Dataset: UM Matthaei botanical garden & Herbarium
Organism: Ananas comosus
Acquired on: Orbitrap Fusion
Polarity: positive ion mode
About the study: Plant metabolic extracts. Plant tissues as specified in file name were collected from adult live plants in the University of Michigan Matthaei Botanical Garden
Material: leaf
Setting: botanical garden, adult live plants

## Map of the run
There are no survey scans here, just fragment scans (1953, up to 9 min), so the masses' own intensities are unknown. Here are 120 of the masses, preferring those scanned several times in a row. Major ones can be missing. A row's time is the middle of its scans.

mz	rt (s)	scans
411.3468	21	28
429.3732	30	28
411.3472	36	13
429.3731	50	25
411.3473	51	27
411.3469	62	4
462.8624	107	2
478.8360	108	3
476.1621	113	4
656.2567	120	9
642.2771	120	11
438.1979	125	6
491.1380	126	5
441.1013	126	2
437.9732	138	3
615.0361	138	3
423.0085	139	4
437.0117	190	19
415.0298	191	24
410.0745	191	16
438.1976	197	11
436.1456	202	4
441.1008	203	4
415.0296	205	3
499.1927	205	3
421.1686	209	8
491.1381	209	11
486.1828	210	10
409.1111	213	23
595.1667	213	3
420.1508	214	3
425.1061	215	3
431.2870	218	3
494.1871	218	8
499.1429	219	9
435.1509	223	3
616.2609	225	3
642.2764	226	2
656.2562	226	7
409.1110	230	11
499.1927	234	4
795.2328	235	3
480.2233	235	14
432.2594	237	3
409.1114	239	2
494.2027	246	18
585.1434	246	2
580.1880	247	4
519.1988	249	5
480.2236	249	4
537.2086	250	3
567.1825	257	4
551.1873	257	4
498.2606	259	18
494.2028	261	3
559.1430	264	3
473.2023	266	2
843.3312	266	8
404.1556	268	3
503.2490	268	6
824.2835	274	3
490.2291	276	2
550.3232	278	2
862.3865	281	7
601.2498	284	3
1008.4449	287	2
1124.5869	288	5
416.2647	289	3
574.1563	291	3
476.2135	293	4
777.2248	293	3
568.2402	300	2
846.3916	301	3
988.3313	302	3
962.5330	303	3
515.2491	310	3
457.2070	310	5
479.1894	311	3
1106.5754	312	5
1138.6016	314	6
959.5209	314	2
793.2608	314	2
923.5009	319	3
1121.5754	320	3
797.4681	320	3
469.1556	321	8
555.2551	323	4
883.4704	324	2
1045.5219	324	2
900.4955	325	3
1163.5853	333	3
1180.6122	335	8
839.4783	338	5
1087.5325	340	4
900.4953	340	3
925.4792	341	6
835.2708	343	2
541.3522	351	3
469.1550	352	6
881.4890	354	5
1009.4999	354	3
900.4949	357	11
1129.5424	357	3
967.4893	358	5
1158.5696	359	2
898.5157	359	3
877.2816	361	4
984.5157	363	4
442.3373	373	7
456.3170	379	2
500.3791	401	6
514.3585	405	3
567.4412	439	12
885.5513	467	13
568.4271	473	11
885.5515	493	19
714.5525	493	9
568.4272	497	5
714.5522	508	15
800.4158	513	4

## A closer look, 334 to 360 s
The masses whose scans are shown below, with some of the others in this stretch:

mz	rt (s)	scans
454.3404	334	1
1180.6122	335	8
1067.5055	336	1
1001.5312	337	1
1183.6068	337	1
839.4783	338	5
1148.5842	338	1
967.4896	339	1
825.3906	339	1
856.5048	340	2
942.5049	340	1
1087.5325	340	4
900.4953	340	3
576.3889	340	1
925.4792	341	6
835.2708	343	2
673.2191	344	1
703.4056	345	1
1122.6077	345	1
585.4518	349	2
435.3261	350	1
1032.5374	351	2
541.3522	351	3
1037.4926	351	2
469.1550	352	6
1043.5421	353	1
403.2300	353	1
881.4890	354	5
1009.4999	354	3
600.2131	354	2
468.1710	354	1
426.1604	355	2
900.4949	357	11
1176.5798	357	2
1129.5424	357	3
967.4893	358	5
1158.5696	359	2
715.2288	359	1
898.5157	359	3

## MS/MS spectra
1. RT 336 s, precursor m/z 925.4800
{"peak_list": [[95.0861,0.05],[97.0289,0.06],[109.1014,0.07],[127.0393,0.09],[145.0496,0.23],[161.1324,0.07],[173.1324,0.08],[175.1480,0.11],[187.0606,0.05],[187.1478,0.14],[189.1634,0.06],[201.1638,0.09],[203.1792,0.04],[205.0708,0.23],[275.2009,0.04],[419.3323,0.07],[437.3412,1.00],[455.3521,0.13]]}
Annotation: Best ion formula, uncertain: C47H73O18+.
Assigned peaks:
455.3521: C30H47O3+
437.3412: C30H45O2+
419.3323: C30H43O+
275.2009: C18H27O2+
205.0708: C8H13O6+
203.1792: C15H23+
201.1638: C15H21+
189.1634: C14H21+
187.1478: C14H19+
187.0606: C8H11O5+
175.1480: C13H19+
173.1324: C13H17+
161.1324: C12H17+
145.0496: C6H9O4+
109.1014: C8H13+
97.0289: C5H5O2+
95.0861: C7H11+

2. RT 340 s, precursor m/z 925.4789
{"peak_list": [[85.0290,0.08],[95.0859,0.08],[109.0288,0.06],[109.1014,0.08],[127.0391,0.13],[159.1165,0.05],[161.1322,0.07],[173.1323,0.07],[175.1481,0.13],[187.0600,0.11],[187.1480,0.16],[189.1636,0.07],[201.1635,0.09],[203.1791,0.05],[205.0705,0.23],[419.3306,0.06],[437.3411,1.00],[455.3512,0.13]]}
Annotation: Best ion formula, uncertain: C47H73O18+. Likely class: Prenol lipids.
Assigned peaks:
455.3512: C30H47O3+
437.3411: C30H45O2+
419.3306: C30H43O+
205.0705: C8H13O6+
203.1791: C15H23+
201.1635: C15H21+
189.1636: C14H21+
187.1480: C14H19+
187.0600: C8H11O5+
175.1481: C13H19+
173.1323: C13H17+
161.1322: C12H17+
159.1165: C12H15+
109.1014: C8H13+
109.0288: C6H5O2+
95.0859: C7H11+
85.0290: C4H5O2+

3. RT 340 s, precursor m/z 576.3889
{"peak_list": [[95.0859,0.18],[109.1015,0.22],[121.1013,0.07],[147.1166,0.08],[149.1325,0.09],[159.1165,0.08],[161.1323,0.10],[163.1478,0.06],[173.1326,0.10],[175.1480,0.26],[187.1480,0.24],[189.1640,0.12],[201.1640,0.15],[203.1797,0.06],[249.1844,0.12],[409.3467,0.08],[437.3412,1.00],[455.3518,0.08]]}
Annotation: Composition C33H54NO7+; not identified further.
Assigned peaks:
455.3518: C30H47O3+
437.3412: C30H45O2+
409.3467: C29H45O+
249.1844: C16H25O2+
203.1797: C15H23+
201.1640: C15H21+
189.1640: C14H21+
187.1480: C14H19+
175.1480: C13H19+
173.1326: C13H17+
163.1478: C12H19+
161.1323: C12H17+
159.1165: C12H15+
149.1325: C11H17+
147.1166: C11H15+
121.1013: C9H13+
109.1015: C8H13+
95.0859: C7H11+

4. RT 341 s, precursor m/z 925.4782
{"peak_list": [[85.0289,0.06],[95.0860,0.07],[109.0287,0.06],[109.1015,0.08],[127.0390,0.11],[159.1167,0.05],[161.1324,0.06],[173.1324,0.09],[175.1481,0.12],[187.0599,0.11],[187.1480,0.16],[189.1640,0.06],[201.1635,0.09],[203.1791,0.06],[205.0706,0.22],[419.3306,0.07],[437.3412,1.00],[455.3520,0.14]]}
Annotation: Best ion formula, uncertain: C47H73O18+. Likely class: Prenol lipids.
Assigned peaks:
455.3520: C30H47O3+
437.3412: C30H45O2+
419.3306: C30H43O+
205.0706: C8H13O6+
203.1791: C15H23+
201.1635: C15H21+
189.1640: C14H21+
187.1480: C14H19+
187.0599: C8H11O5+
175.1481: C13H19+
173.1324: C13H17+
161.1324: C12H17+
159.1167: C12H15+
109.1015: C8H13+
109.0287: C6H5O2+
95.0860: C7H11+
85.0289: C4H5O2+

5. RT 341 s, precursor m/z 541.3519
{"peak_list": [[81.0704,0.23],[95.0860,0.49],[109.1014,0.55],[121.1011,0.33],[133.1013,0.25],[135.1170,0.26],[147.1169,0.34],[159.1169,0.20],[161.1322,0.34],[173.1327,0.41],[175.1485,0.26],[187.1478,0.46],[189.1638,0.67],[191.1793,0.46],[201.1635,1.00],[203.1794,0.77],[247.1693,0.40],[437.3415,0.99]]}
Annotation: Composition C33H49O6+; not identified further. Likely class: Prenol lipids.
Assigned peaks:
437.3415: C30H45O2+
247.1693: C16H23O2+
203.1794: C15H23+
201.1635: C15H21+
191.1793: C14H23+
189.1638: C14H21+
187.1478: C14H19+
175.1485: C13H19+
173.1327: C13H17+
161.1322: C12H17+
159.1169: C12H15+
147.1169: C11H15+
135.1170: C10H15+
133.1013: C10H13+
121.1011: C9H13+
109.1014: C8H13+
95.0860: C7H11+
81.0704: C6H9+

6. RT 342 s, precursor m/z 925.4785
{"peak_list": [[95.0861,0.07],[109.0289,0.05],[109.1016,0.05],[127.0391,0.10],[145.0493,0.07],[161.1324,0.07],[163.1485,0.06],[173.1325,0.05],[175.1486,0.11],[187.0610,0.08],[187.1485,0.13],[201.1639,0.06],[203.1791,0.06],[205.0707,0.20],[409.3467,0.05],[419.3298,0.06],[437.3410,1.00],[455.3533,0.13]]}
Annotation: Best ion formula, uncertain: C47H73O18+. Likely class: Prenol lipids.
Assigned peaks:
455.3533: C30H47O3+
437.3410: C30H45O2+
419.3298: C30H43O+
409.3467: C29H45O+
205.0707: C8H13O6+
203.1791: C15H23+
201.1639: C15H21+
187.1485: C14H19+
187.0610: C8H11O5+
175.1486: C13H19+
173.1325: C13H17+
163.1485: C12H19+
161.1324: C12H17+
145.0493: C6H9O4+
109.1016: C8H13+
109.0289: C6H5O2+
95.0861: C7H11+

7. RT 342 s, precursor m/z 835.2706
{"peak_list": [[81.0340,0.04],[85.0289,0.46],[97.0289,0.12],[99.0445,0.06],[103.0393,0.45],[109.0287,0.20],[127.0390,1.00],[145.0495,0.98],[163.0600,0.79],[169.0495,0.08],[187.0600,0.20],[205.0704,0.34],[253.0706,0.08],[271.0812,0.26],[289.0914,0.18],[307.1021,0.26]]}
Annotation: Best ion formula, uncertain: C32H51O25+.
Assigned peaks:
307.1021: C12H19O9+
289.0914: C12H17O8+
271.0812: C12H15O7+
253.0706: C12H13O6+
205.0704: C8H13O6+
187.0600: C8H11O5+
169.0495: C8H9O4+
163.0600: C6H11O5+
145.0495: C6H9O4+
109.0287: C6H5O2+
103.0393: C4H7O3+
99.0445: C5H7O2+
97.0289: C5H5O2+
85.0289: C4H5O2+
81.0340: C5H5O+

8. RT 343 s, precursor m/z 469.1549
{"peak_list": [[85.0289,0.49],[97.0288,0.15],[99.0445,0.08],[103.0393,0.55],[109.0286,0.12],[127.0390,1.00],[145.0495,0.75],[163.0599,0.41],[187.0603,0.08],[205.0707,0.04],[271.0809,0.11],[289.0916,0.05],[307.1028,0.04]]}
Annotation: Composition C18H29O14+; not identified further.
Assigned peaks:
289.0916: C12H17O8+
271.0809: C12H15O7+
187.0603: C8H11O5+
163.0599: C6H11O5+
145.0495: C6H9O4+
109.0286: C6H5O2+
103.0393: C4H7O3+
99.0445: C5H7O2+
97.0288: C5H5O2+
85.0289: C4H5O2+

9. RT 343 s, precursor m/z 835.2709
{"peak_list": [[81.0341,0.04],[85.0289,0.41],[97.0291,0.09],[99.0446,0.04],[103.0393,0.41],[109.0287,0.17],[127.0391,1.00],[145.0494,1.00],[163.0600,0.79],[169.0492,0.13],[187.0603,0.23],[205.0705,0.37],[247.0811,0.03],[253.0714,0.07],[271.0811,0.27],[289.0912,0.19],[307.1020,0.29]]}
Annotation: Best ion formula, uncertain: C32H51O25+.
Assigned peaks:
307.1020: C12H19O9+
289.0912: C12H17O8+
271.0811: C12H15O7+
253.0714: C12H13O6+
205.0705: C8H13O6+
187.0603: C8H11O5+
169.0492: C8H9O4+
163.0600: C6H11O5+
145.0494: C6H9O4+
109.0287: C6H5O2+
103.0393: C4H7O3+
97.0291: C5H5O2+
85.0289: C4H5O2+

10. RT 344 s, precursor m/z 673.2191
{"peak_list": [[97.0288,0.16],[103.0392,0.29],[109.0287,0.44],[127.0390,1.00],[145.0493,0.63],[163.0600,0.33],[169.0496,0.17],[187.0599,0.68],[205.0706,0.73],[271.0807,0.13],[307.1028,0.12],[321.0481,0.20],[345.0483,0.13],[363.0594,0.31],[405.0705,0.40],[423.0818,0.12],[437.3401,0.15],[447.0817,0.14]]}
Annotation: Composition C26H41O20+; not identified further.
Assigned peaks:
307.1028: C12H19O9+
271.0807: C12H15O7+
205.0706: C8H13O6+
187.0599: C8H11O5+
169.0496: C8H9O4+
163.0600: C6H11O5+
145.0493: C6H9O4+
109.0287: C6H5O2+
103.0392: C4H7O3+
97.0288: C5H5O2+

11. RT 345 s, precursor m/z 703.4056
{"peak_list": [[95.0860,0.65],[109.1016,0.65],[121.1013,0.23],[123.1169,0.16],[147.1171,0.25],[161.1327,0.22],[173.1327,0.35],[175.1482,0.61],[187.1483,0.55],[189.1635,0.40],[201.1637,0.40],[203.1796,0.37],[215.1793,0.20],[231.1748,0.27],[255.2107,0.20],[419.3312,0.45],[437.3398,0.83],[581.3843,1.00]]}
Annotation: Best ion formula, uncertain: C39H59O11+.
Assigned peaks:
581.3843: C36H53O6+
437.3398: C30H45O2+
419.3312: C30H43O+
255.2107: C19H27+
231.1748: C16H23O+
215.1793: C16H23+
203.1796: C15H23+
201.1637: C15H21+
189.1635: C14H21+
187.1483: C14H19+
175.1482: C13H19+
173.1327: C13H17+
161.1327: C12H17+
147.1171: C11H15+
123.1169: C9H15+
121.1013: C9H13+
109.1016: C8H13+
95.0860: C7H11+

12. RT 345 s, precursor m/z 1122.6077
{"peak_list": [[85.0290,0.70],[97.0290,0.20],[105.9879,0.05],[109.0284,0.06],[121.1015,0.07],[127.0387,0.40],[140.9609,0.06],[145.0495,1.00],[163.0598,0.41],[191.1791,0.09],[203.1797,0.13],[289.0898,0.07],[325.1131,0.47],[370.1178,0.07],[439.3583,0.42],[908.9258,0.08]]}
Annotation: C54H92NO23+; most likely C54H88O23 as [M+NH4]+. No structure assigned.
Chance of each structure for C54H88O23 [M+NH4]+:
Calenduloside D, CC1(C)CCC2(C(=O)OC3OC(CO)C(O)C(O)C3O)CCC3(C)C(=CCC4C5(C)CCC(OC6OC(CO)C(O)C(OC7OC(CO)C(O)C(O)C7O)C6OC6OC(CO)C(O)C(O)C6O)C(C)(C)C5CCC43C)C2C1: 0.18
CC1(C)CCC2(C(=O)O)CCC3(C)C(=CCC4C5(C)CCC(OC6OC(CO)C(O)C(OC7OC(CO)C(O)C(OC8OC(CO)C(O)C(O)C8O)C7O)C6OC6OC(CO)C(O)C(O)C6O)C(C)(C)C5CCC43C)C2C1 (in silico): 0.05
CC1(C)CCC2(C(=O)OC3OC(CO)C(O)C(O)C3OC3OC(CO)C(O)C(O)C3O)CCC3(C)C(=CCC4C5(C)CCC(OC6OC(CO)C(O)C(O)C6OC6OC(CO)C(O)C(O)C6O)C(C)(C)C5CCC43C)C2C1: 0.04
not listed: 0.73
Assigned peaks:
439.3583: C30H47O2+
325.1131: C12H21O10+
203.1797: C15H23+
191.1791: C14H23+
163.0598: C6H11O5+
145.0495: C6H9O4+
121.1015: C9H13+
109.0284: C6H5O2+
97.0290: C5H5O2+
85.0290: C4H5O2+

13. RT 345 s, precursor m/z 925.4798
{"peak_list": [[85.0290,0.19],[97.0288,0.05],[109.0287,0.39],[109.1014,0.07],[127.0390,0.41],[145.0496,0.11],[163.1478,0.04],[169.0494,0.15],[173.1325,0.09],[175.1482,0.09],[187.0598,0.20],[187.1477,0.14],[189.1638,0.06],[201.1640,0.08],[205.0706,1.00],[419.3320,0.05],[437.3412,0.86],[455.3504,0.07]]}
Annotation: Best ion formula, uncertain: C47H73O18+.
Assigned peaks:
455.3504: C30H47O3+
437.3412: C30H45O2+
419.3320: C30H43O+
205.0706: C8H13O6+
201.1640: C15H21+
189.1638: C14H21+
187.1477: C14H19+
187.0598: C8H11O5+
175.1482: C13H19+
173.1325: C13H17+
169.0494: C8H9O4+
163.1478: C12H19+
145.0496: C6H9O4+
109.1014: C8H13+
109.0287: C6H5O2+
97.0288: C5H5O2+
85.0290: C4H5O2+

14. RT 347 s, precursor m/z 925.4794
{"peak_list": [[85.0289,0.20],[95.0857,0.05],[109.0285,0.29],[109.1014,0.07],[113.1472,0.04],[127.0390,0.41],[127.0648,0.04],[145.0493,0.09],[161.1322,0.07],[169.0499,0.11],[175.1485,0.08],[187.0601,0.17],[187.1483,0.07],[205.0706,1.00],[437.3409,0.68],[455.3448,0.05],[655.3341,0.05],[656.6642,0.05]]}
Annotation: Best ion formula, uncertain: C47H73O18+.
Assigned peaks:
655.3341: C33H51O13+
437.3409: C30H45O2+
205.0706: C8H13O6+
187.1483: C14H19+
187.0601: C8H11O5+
175.1485: C13H19+
169.0499: C8H9O4+
161.1322: C12H17+
145.0493: C6H9O4+
109.1014: C8H13+
109.0285: C6H5O2+
95.0857: C7H11+
85.0289: C4H5O2+

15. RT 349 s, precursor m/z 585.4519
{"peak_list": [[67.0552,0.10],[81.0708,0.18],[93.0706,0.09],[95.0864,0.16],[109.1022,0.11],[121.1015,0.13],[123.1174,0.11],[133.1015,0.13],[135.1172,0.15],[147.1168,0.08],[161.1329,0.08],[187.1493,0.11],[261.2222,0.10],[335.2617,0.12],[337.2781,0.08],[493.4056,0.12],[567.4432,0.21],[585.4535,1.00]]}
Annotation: Best ion formula, uncertain: C37H61O5+.
Assigned peaks:
585.4535: C37H61O5+ precursor
567.4432: C37H59O4+ (H2O lost)
493.4056: C34H53O2+ (C3H8O3 lost)
261.2222: C18H29O+
187.1493: C14H19+
161.1329: C12H17+
147.1168: C11H15+
135.1172: C10H15+
133.1015: C10H13+
123.1174: C9H15+
121.1015: C9H13+
109.1022: C8H13+
95.0864: C7H11+
93.0706: C7H9+
81.0708: C6H9+
67.0552: C5H7+

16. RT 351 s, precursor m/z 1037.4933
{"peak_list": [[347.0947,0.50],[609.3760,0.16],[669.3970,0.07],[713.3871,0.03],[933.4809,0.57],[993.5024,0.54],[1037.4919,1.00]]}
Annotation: C50H78NaO21+; most likely C50H78O21 as [M+Na]+. No structure assigned. Likely class: Prenol lipids.
Assigned peaks:
1037.4919: C50H78NaO21+ precursor
993.5024: C49H78NaO19+ (CO2 lost)
713.3871: C38H58NaO11+
347.0947: C12H20NaO10+

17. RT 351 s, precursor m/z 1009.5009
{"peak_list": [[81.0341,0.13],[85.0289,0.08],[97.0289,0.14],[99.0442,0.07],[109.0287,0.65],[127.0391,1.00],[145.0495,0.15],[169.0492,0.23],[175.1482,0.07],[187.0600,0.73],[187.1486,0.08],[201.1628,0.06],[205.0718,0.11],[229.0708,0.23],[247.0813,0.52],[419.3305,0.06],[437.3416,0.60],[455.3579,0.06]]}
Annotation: Best ion formula, uncertain: C49H78NaO20+. This ion alone may not settle the call.
Assigned peaks:
247.0813: C10H15O7+
229.0708: C10H13O6+
205.0718: C8H13O6+
187.1486: C14H19+
187.0600: C8H11O5+
175.1482: C13H19+
169.0492: C8H9O4+
145.0495: C6H9O4+
109.0287: C6H5O2+
99.0442: C5H7O2+
97.0289: C5H5O2+
85.0289: C4H5O2+
81.0341: C5H5O+

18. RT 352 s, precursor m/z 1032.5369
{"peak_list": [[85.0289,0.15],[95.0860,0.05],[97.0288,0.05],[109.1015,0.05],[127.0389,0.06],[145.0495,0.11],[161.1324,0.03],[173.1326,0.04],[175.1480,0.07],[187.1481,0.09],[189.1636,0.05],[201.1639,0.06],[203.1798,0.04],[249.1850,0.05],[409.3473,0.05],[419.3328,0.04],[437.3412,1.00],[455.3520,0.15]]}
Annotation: Elutes with scan 16, and together they fit one molecule, C50H78O21, as [M+Na]+ there and [M+NH4]+ here. So this ion is probably C50H82NO21+.
Assigned peaks:
455.3520: C30H47O3+
437.3412: C30H45O2+
419.3328: C30H43O+
409.3473: C29H45O+
249.1850: C16H25O2+
201.1639: C15H21+
189.1636: C14H21+
187.1481: C14H19+
175.1480: C13H19+
145.0495: C6H9O4+
109.1015: C8H13+
97.0288: C5H5O2+
95.0860: C7H11+
85.0289: C4H5O2+

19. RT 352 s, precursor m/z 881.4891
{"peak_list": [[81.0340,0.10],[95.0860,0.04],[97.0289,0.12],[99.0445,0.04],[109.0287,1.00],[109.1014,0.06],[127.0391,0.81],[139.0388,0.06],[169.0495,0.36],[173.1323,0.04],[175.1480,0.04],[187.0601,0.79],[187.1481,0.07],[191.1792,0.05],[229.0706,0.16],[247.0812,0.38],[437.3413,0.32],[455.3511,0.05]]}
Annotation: Composition C46H73O16+; not identified further.
Assigned peaks:
455.3511: C30H47O3+
437.3413: C30H45O2+
247.0812: C10H15O7+
229.0706: C10H13O6+
191.1792: C14H23+
187.1481: C14H19+
187.0601: C8H11O5+
175.1480: C13H19+
173.1323: C13H17+
169.0495: C8H9O4+
139.0388: C7H7O3+
109.1014: C8H13+
109.0287: C6H5O2+
97.0289: C5H5O2+
95.0860: C7H11+
81.0340: C5H5O+

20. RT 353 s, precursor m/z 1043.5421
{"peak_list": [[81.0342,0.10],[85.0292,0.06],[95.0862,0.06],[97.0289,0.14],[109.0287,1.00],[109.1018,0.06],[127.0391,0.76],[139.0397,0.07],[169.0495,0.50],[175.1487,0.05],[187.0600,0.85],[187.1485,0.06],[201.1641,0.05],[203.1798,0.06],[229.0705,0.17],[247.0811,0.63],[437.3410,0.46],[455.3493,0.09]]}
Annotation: Best ion formula, uncertain: C52H83O21+.
Assigned peaks:
437.3410: C30H45O2+
247.0811: C10H15O7+
229.0705: C10H13O6+
203.1798: C15H23+
201.1641: C15H21+
187.1485: C14H19+
187.0600: C8H11O5+
175.1487: C13H19+
169.0495: C8H9O4+
139.0397: C7H7O3+
109.1018: C8H13+
109.0287: C6H5O2+
97.0289: C5H5O2+
95.0862: C7H11+
85.0292: C4H5O2+
81.0342: C5H5O+

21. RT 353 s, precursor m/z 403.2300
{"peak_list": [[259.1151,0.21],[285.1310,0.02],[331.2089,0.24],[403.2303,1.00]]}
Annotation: Best ion formula, uncertain: C18H36NaO8+.
Chance of each structure for C18H36O8 [M+Na]+:
CCCCOCCOCCOCCOCCOCCOCCC(=O)OC: 0.10
not listed: 0.90
Assigned peaks:
403.2303: C18H36NaO8+ precursor
331.2089: C15H32NaO6+ (C3H4O2 lost)
285.1310: C12H22NaO6+
259.1151: C10H20NaO6+

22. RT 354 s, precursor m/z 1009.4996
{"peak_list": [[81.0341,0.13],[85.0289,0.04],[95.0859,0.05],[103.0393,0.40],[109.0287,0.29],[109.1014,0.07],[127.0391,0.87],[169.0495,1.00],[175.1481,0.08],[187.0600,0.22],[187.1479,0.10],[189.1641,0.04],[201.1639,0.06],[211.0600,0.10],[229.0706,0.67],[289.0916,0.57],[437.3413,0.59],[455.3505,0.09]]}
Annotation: Best ion formula, uncertain: C49H78NaO20+. This ion alone may not settle the call.
Assigned peaks:
289.0916: C12H17O8+
229.0706: C10H13O6+
211.0600: C10H11O5+
201.1639: C15H21+
189.1641: C14H21+
187.1479: C14H19+
187.0600: C8H11O5+
175.1481: C13H19+
169.0495: C8H9O4+
109.1014: C8H13+
109.0287: C6H5O2+
103.0393: C4H7O3+
95.0859: C7H11+
85.0289: C4H5O2+
81.0341: C5H5O+

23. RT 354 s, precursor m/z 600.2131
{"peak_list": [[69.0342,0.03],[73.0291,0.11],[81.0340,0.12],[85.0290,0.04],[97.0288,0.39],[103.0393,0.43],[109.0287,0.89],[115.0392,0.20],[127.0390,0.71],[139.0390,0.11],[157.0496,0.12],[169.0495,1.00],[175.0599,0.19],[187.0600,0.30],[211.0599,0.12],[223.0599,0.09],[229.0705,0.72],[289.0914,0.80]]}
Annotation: Composition C23H38NO17+; not identified further.
Assigned peaks:
289.0914: C12H17O8+
229.0705: C10H13O6+
223.0599: C11H11O5+
211.0599: C10H11O5+
187.0600: C8H11O5+
175.0599: C7H11O5+
169.0495: C8H9O4+
157.0496: C7H9O4+
139.0390: C7H7O3+
115.0392: C5H7O3+
109.0287: C6H5O2+
103.0393: C4H7O3+
97.0288: C5H5O2+
85.0290: C4H5O2+
81.0340: C5H5O+
73.0291: C3H5O2+

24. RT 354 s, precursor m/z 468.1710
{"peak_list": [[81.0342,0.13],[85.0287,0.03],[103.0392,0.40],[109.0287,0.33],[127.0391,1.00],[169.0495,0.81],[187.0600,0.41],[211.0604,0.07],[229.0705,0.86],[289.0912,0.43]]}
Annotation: Composition C18H30NO13+; not identified further. A better scan would help confirm this.
Assigned peaks:
289.0912: C12H17O8+
229.0705: C10H13O6+
211.0604: C10H11O5+
187.0600: C8H11O5+
169.0495: C8H9O4+
109.0287: C6H5O2+
103.0392: C4H7O3+
81.0342: C5H5O+

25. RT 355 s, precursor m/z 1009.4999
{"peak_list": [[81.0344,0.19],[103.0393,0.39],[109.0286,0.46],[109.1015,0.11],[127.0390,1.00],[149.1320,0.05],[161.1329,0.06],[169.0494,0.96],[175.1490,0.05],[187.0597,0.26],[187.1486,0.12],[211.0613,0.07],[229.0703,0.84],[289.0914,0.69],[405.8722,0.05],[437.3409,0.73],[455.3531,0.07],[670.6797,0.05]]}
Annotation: Best ion formula, uncertain: C49H78NaO20+. This ion alone may not settle the call.
Assigned peaks:
455.3531: C30H47O3+
289.0914: C12H17O8+
229.0703: C10H13O6+
211.0613: C10H11O5+
187.1486: C14H19+
187.0597: C8H11O5+
175.1490: C13H19+
169.0494: C8H9O4+
161.1329: C12H17+
149.1320: C11H17+
109.1015: C8H13+
109.0286: C6H5O2+
103.0393: C4H7O3+
81.0344: C5H5O+

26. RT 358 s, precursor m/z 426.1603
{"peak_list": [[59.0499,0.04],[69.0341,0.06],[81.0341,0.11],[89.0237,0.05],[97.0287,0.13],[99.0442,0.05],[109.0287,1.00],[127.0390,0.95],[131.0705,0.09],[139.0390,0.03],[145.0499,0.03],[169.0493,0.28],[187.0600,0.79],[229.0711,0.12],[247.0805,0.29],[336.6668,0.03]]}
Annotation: C16H28NO12+; most likely C16H24O12 as [M+NH4]+. No structure assigned.
Assigned peaks:
247.0805: C10H15O7+
229.0711: C10H13O6+
187.0600: C8H11O5+
169.0493: C8H9O4+
131.0705: C6H11O3+
109.0287: C6H5O2+
99.0442: C5H7O2+
97.0287: C5H5O2+
89.0237: C3H5O3+
81.0341: C5H5O+
69.0341: C4H5O+
59.0499: C3H7O+

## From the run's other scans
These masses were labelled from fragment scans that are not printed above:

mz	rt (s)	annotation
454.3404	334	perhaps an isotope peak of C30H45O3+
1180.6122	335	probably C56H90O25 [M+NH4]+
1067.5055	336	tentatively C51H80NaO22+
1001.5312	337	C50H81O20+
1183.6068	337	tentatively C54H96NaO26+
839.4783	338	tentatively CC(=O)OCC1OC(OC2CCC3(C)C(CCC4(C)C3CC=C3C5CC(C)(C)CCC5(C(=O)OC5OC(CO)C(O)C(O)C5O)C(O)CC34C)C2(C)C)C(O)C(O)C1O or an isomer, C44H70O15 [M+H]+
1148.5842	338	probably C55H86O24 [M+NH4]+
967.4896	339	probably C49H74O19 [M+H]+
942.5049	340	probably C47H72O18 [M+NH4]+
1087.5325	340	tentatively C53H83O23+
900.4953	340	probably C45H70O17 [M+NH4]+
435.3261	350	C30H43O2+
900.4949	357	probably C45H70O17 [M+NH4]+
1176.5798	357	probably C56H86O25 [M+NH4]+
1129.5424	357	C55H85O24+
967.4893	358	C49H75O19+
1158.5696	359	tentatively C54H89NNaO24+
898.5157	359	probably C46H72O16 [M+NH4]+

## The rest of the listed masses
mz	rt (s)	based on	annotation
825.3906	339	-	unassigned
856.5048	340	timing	probably [M+NH4]+ of the molecule that gives 839.4783 (C44H70O15)
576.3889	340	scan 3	C33H54NO7+
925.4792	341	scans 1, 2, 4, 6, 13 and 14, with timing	probably [M+H]+ of the molecule that gives 942.5049 (C47H72O18)
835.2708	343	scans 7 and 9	tentatively C32H51O25+
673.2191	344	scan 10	C26H41O20+
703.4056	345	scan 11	tentatively C39H59O11+
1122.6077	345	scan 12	probably C54H88O23 [M+NH4]+
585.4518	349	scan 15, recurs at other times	tentatively C37H61O5+ (perhaps background, or a peak's tail)
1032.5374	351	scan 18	probably C50H78O21 [M+NH4]+
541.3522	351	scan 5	C33H49O6+
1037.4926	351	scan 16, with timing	probably [M+Na]+ of the molecule that gives 1032.5374 (C50H78O21)
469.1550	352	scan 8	C18H29O14+
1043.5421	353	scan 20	tentatively C52H83O21+
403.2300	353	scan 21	tentatively C18H36NaO8+
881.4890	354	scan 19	C46H73O16+
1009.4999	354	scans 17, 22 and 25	tentatively C49H78NaO20+
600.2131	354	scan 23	C23H38NO17+
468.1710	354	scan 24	probably C18H30NO13+
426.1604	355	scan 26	probably C16H24O12 [M+NH4]+
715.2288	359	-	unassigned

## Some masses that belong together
- At 338 s, 2 masses probably come from one molecule, tentatively CC(=O)OCC1OC(OC2CCC3(C)C(CCC4(C)C3CC=C3C5CC(C)(C)CCC5(C(=O)OC5OC(CO)C(O)C(O)C5O)C(O)CC34C)C2(C)C)C(O)C(O)C1O or an isomer (C44H70O15): 839.4783 [M+H]+ and 856.5048 [M+NH4]+.
- At 340 s, 2 masses probably come from one molecule, C47H72O18: 942.5049 [M+NH4]+ and 925.4792 [M+H]+.
- At 351 s, 2 masses probably come from one molecule, C50H78O21: 1032.5374 [M+NH4]+ and 1037.4926 [M+Na]+.